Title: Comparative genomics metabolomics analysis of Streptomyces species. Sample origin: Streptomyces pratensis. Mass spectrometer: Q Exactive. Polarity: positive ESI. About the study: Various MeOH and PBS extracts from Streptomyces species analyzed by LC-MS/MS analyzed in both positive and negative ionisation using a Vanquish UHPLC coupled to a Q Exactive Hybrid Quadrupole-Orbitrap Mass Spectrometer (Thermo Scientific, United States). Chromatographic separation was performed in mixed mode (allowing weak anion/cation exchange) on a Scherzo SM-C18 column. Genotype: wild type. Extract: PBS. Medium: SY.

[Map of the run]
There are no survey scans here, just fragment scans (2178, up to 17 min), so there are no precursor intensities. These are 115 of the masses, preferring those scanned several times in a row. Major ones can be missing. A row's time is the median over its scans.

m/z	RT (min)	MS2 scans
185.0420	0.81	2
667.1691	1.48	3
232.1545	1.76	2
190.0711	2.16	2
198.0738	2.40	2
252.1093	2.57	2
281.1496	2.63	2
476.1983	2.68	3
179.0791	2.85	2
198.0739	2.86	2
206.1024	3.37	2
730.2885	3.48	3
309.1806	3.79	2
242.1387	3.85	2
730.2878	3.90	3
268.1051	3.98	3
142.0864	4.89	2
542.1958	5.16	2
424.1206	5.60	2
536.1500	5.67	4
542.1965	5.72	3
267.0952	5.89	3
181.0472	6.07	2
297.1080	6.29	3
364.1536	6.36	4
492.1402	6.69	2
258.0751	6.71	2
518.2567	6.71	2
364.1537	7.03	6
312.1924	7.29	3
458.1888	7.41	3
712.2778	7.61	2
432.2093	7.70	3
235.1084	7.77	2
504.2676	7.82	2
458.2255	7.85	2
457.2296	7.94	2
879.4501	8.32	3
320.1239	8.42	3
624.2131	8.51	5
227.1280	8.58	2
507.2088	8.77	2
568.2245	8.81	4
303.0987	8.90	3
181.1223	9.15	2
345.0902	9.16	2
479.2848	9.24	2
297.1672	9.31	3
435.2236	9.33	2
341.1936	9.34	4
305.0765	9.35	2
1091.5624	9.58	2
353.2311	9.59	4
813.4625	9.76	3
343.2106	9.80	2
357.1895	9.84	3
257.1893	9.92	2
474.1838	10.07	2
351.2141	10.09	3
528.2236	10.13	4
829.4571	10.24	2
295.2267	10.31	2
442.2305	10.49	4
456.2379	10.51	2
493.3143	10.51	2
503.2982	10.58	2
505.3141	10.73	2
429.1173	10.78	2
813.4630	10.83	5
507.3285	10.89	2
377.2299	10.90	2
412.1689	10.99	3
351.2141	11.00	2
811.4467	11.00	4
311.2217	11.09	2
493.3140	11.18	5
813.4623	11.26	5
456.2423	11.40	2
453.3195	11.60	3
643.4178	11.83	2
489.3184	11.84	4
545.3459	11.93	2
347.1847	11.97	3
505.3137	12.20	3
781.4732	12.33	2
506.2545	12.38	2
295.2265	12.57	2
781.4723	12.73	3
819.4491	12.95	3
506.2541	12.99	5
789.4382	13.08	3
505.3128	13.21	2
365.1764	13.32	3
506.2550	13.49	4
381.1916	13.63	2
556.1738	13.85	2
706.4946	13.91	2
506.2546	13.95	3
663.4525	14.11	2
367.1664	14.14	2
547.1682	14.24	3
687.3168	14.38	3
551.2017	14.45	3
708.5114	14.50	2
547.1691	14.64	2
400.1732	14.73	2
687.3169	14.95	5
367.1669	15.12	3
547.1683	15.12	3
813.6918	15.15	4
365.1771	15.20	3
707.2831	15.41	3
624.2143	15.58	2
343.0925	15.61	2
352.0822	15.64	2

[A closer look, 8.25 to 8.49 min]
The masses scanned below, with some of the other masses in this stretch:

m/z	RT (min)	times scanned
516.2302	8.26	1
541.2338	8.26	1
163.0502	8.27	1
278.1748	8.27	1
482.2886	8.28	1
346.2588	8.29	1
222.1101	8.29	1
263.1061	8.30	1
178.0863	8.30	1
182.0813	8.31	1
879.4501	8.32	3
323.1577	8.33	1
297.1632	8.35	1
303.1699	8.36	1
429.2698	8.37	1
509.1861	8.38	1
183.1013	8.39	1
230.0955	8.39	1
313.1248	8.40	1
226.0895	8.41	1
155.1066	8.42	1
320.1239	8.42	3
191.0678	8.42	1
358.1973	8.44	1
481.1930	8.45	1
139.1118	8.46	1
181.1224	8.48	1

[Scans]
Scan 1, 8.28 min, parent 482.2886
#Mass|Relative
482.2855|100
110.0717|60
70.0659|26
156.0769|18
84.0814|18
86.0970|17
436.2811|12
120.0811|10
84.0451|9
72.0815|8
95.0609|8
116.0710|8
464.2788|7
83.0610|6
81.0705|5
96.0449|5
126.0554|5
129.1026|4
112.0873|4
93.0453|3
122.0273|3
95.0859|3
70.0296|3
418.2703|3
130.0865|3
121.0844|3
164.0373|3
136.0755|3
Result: Mass differences fit H2O to 464.2788. Fragments with one fitting formula: 156.0769 C6H10N3O2+, 120.0811 C8H10N+, 110.0717 C5H8N3+, 86.0970 C5H12N+, 84.0814 C5H10N+. Commonly read as 120.0811 (phenylalanine immonium), 110.0717 (histidine immonium), 86.0970 (leucine or isoleucine immonium), though other structures fit.

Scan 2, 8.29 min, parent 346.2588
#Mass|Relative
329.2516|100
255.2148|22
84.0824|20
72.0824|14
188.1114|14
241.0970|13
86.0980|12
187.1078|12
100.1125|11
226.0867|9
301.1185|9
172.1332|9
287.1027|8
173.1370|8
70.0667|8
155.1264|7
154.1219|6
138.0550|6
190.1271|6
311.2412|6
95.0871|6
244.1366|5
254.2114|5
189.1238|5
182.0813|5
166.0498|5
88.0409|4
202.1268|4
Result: Fragments with one fitting formula: 172.1332 C9H18NO2+, 138.0550 C7H8NO2+, 100.1125 C6H14N+.

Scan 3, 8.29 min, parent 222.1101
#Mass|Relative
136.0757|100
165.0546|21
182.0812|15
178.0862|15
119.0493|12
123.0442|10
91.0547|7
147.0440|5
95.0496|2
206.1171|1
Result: Best ion formula, uncertain: C10H17NNaO3+. Another ion of the same compound would help confirm this.

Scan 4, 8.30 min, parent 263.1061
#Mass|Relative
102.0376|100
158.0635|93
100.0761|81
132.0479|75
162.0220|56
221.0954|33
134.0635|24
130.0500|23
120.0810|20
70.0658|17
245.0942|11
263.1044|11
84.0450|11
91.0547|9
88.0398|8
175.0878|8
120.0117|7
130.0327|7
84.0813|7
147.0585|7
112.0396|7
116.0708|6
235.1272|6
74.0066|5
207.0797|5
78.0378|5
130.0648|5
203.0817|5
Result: Ion C10H19N2O4S+, likely [M+H]+ of C10H18N2O4S; structure open. Likely class: Carboxylic acids and derivatives.
Ranked candidates for C10H18N2O4S [M+H]+:
  CCC(=O)NCCSCC(NC(C)=O)C(=O)O (in silico) 19%
  none of these 81%

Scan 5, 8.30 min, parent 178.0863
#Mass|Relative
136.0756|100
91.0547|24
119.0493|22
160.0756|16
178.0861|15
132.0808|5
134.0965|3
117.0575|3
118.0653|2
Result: Fragment formulas: 136.0756 C8H10NO+, 91.0547 C7H7+. The ion is C10H12NO2+.

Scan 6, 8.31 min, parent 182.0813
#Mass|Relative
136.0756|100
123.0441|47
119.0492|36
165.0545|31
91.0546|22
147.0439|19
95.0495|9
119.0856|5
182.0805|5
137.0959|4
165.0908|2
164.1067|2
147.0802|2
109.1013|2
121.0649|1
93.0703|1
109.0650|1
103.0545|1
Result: The ion is C9H12NO3+. Likely class: Carboxylic acids and derivatives.

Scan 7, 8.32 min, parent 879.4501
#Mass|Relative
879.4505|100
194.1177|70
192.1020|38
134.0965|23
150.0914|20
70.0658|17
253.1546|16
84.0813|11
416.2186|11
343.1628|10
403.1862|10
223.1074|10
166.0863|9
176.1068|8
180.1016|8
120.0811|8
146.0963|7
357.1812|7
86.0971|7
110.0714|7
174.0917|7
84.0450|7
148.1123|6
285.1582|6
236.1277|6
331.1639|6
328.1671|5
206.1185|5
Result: Best ion formula, uncertain: C45H63N6O12+.

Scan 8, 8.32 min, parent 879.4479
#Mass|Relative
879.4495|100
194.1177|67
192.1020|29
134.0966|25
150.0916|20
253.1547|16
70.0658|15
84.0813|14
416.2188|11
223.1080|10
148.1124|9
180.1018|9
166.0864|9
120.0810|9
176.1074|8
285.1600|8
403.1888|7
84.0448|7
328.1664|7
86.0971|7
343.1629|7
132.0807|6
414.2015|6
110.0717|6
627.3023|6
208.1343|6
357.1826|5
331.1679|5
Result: Ion C45H63N6O12+, likely [M+H]+ of C45H62N6O12; structure open.

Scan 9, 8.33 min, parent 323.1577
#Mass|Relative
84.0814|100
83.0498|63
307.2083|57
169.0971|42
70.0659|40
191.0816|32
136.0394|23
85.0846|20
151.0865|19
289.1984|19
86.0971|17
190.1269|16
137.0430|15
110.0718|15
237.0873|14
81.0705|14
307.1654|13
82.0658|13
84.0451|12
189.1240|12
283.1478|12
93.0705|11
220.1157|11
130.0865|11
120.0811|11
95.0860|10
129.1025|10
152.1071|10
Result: Fragments with one fitting formula: 169.0971 C8H13N2O2+, 151.0865 C8H11N2O+, 86.0971 C5H12N+, 84.0814 C5H10N+, 83.0498 C5H7O+. Commonly read as 86.0971 (leucine or isoleucine immonium), 84.0814 (lysine or pipecolate immonium), though other structures fit.

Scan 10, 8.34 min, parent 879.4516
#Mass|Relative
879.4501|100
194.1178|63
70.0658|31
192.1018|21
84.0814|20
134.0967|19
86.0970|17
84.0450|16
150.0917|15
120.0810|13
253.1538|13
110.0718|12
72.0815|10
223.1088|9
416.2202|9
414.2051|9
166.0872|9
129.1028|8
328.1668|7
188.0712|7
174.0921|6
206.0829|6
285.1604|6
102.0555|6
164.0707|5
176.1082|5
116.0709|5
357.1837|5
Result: Ion C45H63N6O12+, likely [M+H]+ of C45H62N6O12; structure open.

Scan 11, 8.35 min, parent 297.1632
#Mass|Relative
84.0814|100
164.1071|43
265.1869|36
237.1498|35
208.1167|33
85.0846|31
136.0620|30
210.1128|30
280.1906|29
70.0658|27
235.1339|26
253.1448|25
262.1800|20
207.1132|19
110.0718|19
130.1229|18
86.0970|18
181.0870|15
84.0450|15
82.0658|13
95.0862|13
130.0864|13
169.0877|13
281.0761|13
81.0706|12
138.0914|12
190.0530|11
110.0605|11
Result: Fragments with one fitting formula: 164.1071 C10H14NO+, 130.1229 C7H16NO+, 110.0718 C5H8N3+, 84.0814 C5H10N+, 70.0658 C4H8N+. Commonly read as 110.0718 (histidine immonium), 84.0814 (lysine or pipecolate immonium), 70.0658 (proline immonium), though other structures fit.

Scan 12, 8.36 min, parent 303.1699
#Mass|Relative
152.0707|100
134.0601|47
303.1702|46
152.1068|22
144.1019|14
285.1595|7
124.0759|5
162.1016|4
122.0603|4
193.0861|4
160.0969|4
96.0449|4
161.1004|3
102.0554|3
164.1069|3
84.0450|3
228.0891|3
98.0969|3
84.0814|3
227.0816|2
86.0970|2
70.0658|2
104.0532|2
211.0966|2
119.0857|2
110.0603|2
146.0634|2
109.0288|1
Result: The ion is C17H23N2O3+. Likely class: Pyridines and derivatives.

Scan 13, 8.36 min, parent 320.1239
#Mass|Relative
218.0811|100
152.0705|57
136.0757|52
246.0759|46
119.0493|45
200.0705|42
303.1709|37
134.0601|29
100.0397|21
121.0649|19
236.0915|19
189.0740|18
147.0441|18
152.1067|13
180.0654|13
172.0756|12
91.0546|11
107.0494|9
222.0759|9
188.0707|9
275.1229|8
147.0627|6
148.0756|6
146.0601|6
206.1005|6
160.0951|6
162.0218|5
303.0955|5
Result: Ion C15H18N3O5+, likely [M+H]+ of C15H17N3O5; structure open.

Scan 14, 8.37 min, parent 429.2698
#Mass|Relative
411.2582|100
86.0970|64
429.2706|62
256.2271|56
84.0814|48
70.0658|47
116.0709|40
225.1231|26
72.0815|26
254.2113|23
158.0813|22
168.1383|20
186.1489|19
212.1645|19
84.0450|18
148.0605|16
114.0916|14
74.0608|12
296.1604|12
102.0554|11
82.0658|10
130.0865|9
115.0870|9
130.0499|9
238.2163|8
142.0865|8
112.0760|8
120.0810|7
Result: Fragments with one fitting formula: 116.0709 C5H10NO2+, 86.0970 C5H12N+, 84.0814 C5H10N+, 72.0815 C4H10N+, 70.0658 C4H8N+. Commonly read as 86.0970 (leucine or isoleucine immonium), 84.0814 (lysine or pipecolate immonium), 70.0658 (proline immonium), though other structures fit.

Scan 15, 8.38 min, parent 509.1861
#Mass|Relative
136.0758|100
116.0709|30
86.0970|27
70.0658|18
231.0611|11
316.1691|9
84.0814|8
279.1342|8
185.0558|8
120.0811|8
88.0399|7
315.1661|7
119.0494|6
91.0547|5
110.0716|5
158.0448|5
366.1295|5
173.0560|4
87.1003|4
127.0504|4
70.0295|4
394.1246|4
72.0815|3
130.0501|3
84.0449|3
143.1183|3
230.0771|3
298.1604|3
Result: Ion C22H29N4O10+, likely [M+H]+ of C22H28N4O10; structure open.
Ranked candidates for C22H28N4O10 [M+H]+:
  NC(CC(=O)O)C(=O)NC(CC(=O)O)C(=O)NC(Cc1ccc(O)cc1)C(=O)N1CCCC1C(=O)O (in silico) 22%
  none of these 78%

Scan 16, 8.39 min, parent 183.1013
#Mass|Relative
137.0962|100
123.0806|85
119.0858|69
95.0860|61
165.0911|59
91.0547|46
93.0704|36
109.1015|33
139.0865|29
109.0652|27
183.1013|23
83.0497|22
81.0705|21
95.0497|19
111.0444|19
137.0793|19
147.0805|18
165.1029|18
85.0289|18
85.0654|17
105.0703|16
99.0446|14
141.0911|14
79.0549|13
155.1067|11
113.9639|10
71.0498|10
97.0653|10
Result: Assigned product ions: 165.0911 C10H13O2+, 137.0962 C9H13O+, 123.0806 C8H11O+, 119.0858 C9H11+, 95.0860 C7H11+, 91.0547 C7H7+. The ion is C10H15O3+.

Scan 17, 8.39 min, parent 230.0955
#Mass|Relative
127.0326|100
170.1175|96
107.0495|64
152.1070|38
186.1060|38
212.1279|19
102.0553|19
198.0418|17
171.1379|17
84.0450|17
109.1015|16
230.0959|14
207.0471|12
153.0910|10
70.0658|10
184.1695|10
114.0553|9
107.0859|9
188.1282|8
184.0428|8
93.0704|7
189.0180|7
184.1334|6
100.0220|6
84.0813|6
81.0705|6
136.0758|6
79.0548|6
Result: Mass differences fit CO2 to 186.1060. Fragments with one fitting formula: 170.1175 C9H16NO2+, 152.1070 C9H14NO+, 107.0495 C7H7O+, 102.0553 C4H8NO2+, 84.0450 C4H6NO+. Commonly read as 84.0450 (glutamate or glutamine fragment), though other structures fit. Candidate ion formulas, none certain: C9H16N3O2S+ 0.31.

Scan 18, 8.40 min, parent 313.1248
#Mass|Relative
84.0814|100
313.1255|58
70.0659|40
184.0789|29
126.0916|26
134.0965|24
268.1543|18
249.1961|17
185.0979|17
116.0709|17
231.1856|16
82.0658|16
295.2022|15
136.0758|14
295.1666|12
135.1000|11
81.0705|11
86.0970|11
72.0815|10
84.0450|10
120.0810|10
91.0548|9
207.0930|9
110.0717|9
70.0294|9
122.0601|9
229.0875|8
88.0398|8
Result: Fragments with one fitting formula: 116.0709 C5H10NO2+, 86.0970 C5H12N+, 84.0814 C5H10N+, 82.0658 C5H8N+, 81.0705 C6H9+. Commonly read as 84.0814 (lysine or pipecolate immonium), though other structures fit.

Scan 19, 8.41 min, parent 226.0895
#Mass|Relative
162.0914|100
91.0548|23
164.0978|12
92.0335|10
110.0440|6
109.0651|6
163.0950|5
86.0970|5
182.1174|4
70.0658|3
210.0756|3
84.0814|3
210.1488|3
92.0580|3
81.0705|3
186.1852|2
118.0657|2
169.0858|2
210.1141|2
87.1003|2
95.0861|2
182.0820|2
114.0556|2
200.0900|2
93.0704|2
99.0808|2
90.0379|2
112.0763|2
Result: Peaks explained: 162.0914 C10H12NO+, 109.0651 C7H9O+, 91.0548 C7H7+, 86.0970 C5H12N+. Ion C11H16NO2S+, likely [M+H]+ of C11H15NO2S; structure open.

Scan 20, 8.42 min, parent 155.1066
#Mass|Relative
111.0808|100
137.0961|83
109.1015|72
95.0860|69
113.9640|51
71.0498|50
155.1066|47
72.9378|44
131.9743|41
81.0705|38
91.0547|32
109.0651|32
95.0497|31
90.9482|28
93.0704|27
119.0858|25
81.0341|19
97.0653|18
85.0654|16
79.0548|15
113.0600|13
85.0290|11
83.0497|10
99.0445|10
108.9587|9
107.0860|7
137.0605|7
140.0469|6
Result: Ion C9H15O2+, likely [M+H]+ of C9H14O2; structure open.
Ranked candidates for C9H14O2 [M+H]+:
  4-Oxo-2-nonenal, CCCCCC(=O)C=CC=O 14%
  none of these 86%

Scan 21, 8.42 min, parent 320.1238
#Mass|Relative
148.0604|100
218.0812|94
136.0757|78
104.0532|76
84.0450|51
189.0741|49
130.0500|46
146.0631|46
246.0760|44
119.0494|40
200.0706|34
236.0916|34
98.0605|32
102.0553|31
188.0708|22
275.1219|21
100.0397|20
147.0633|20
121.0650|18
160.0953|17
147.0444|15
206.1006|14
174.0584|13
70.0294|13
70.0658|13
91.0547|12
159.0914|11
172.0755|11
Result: Ion C15H18N3O5+, likely [M+H]+ of C15H17N3O5; structure open. A better scan would help confirm this.

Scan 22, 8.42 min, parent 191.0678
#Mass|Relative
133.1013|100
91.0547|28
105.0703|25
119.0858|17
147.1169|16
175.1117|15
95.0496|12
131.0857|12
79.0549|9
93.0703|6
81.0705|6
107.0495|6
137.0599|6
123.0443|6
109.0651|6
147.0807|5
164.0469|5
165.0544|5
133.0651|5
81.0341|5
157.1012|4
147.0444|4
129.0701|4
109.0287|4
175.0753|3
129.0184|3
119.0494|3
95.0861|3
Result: The ion is C9H12NaO3+. Another ion of the same compound would help confirm this. Some main peaks are unassigned, so the spectrum may be mixed.

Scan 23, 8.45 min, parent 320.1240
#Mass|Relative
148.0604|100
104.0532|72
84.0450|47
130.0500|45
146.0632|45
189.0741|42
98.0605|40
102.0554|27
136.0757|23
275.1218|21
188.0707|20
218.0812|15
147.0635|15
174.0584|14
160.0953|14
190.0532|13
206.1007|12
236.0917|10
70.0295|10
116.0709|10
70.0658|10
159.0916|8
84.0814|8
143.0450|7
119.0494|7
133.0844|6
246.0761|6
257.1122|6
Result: Ion C15H18N3O5+, likely [M+H]+ of C15H17N3O5; structure open. A better scan would help confirm this.

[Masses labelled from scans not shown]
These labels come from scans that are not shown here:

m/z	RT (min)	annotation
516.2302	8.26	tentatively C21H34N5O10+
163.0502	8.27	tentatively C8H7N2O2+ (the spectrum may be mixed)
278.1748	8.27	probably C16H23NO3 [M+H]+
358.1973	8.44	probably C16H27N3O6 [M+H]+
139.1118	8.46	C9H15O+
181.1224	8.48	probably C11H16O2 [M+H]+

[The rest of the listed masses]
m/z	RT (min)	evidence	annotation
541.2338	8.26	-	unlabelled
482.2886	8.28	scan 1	unlabelled
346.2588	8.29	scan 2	unlabelled
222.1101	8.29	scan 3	tentatively C10H17NNaO3+
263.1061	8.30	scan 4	probably C10H18N2O4S [M+H]+
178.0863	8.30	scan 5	C10H12NO2+
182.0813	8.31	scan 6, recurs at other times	C9H12NO3+ (perhaps background, or a peak's tail)
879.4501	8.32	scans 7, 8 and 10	probably C45H62N6O12 [M+H]+
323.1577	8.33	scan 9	unlabelled
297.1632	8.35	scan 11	unlabelled
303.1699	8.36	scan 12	C17H23N2O3+
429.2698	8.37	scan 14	unlabelled
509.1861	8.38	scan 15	probably C22H28N4O10 [M+H]+
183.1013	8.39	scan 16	C10H15O3+
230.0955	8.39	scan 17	unlabelled
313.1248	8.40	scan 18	unlabelled
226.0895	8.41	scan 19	probably C11H15NO2S [M+H]+
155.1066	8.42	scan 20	probably C9H14O2 [M+H]+
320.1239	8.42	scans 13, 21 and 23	probably C15H17N3O5 [M+H]+
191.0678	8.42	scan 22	probably C9H12NaO3+ (the spectrum may be mixed)
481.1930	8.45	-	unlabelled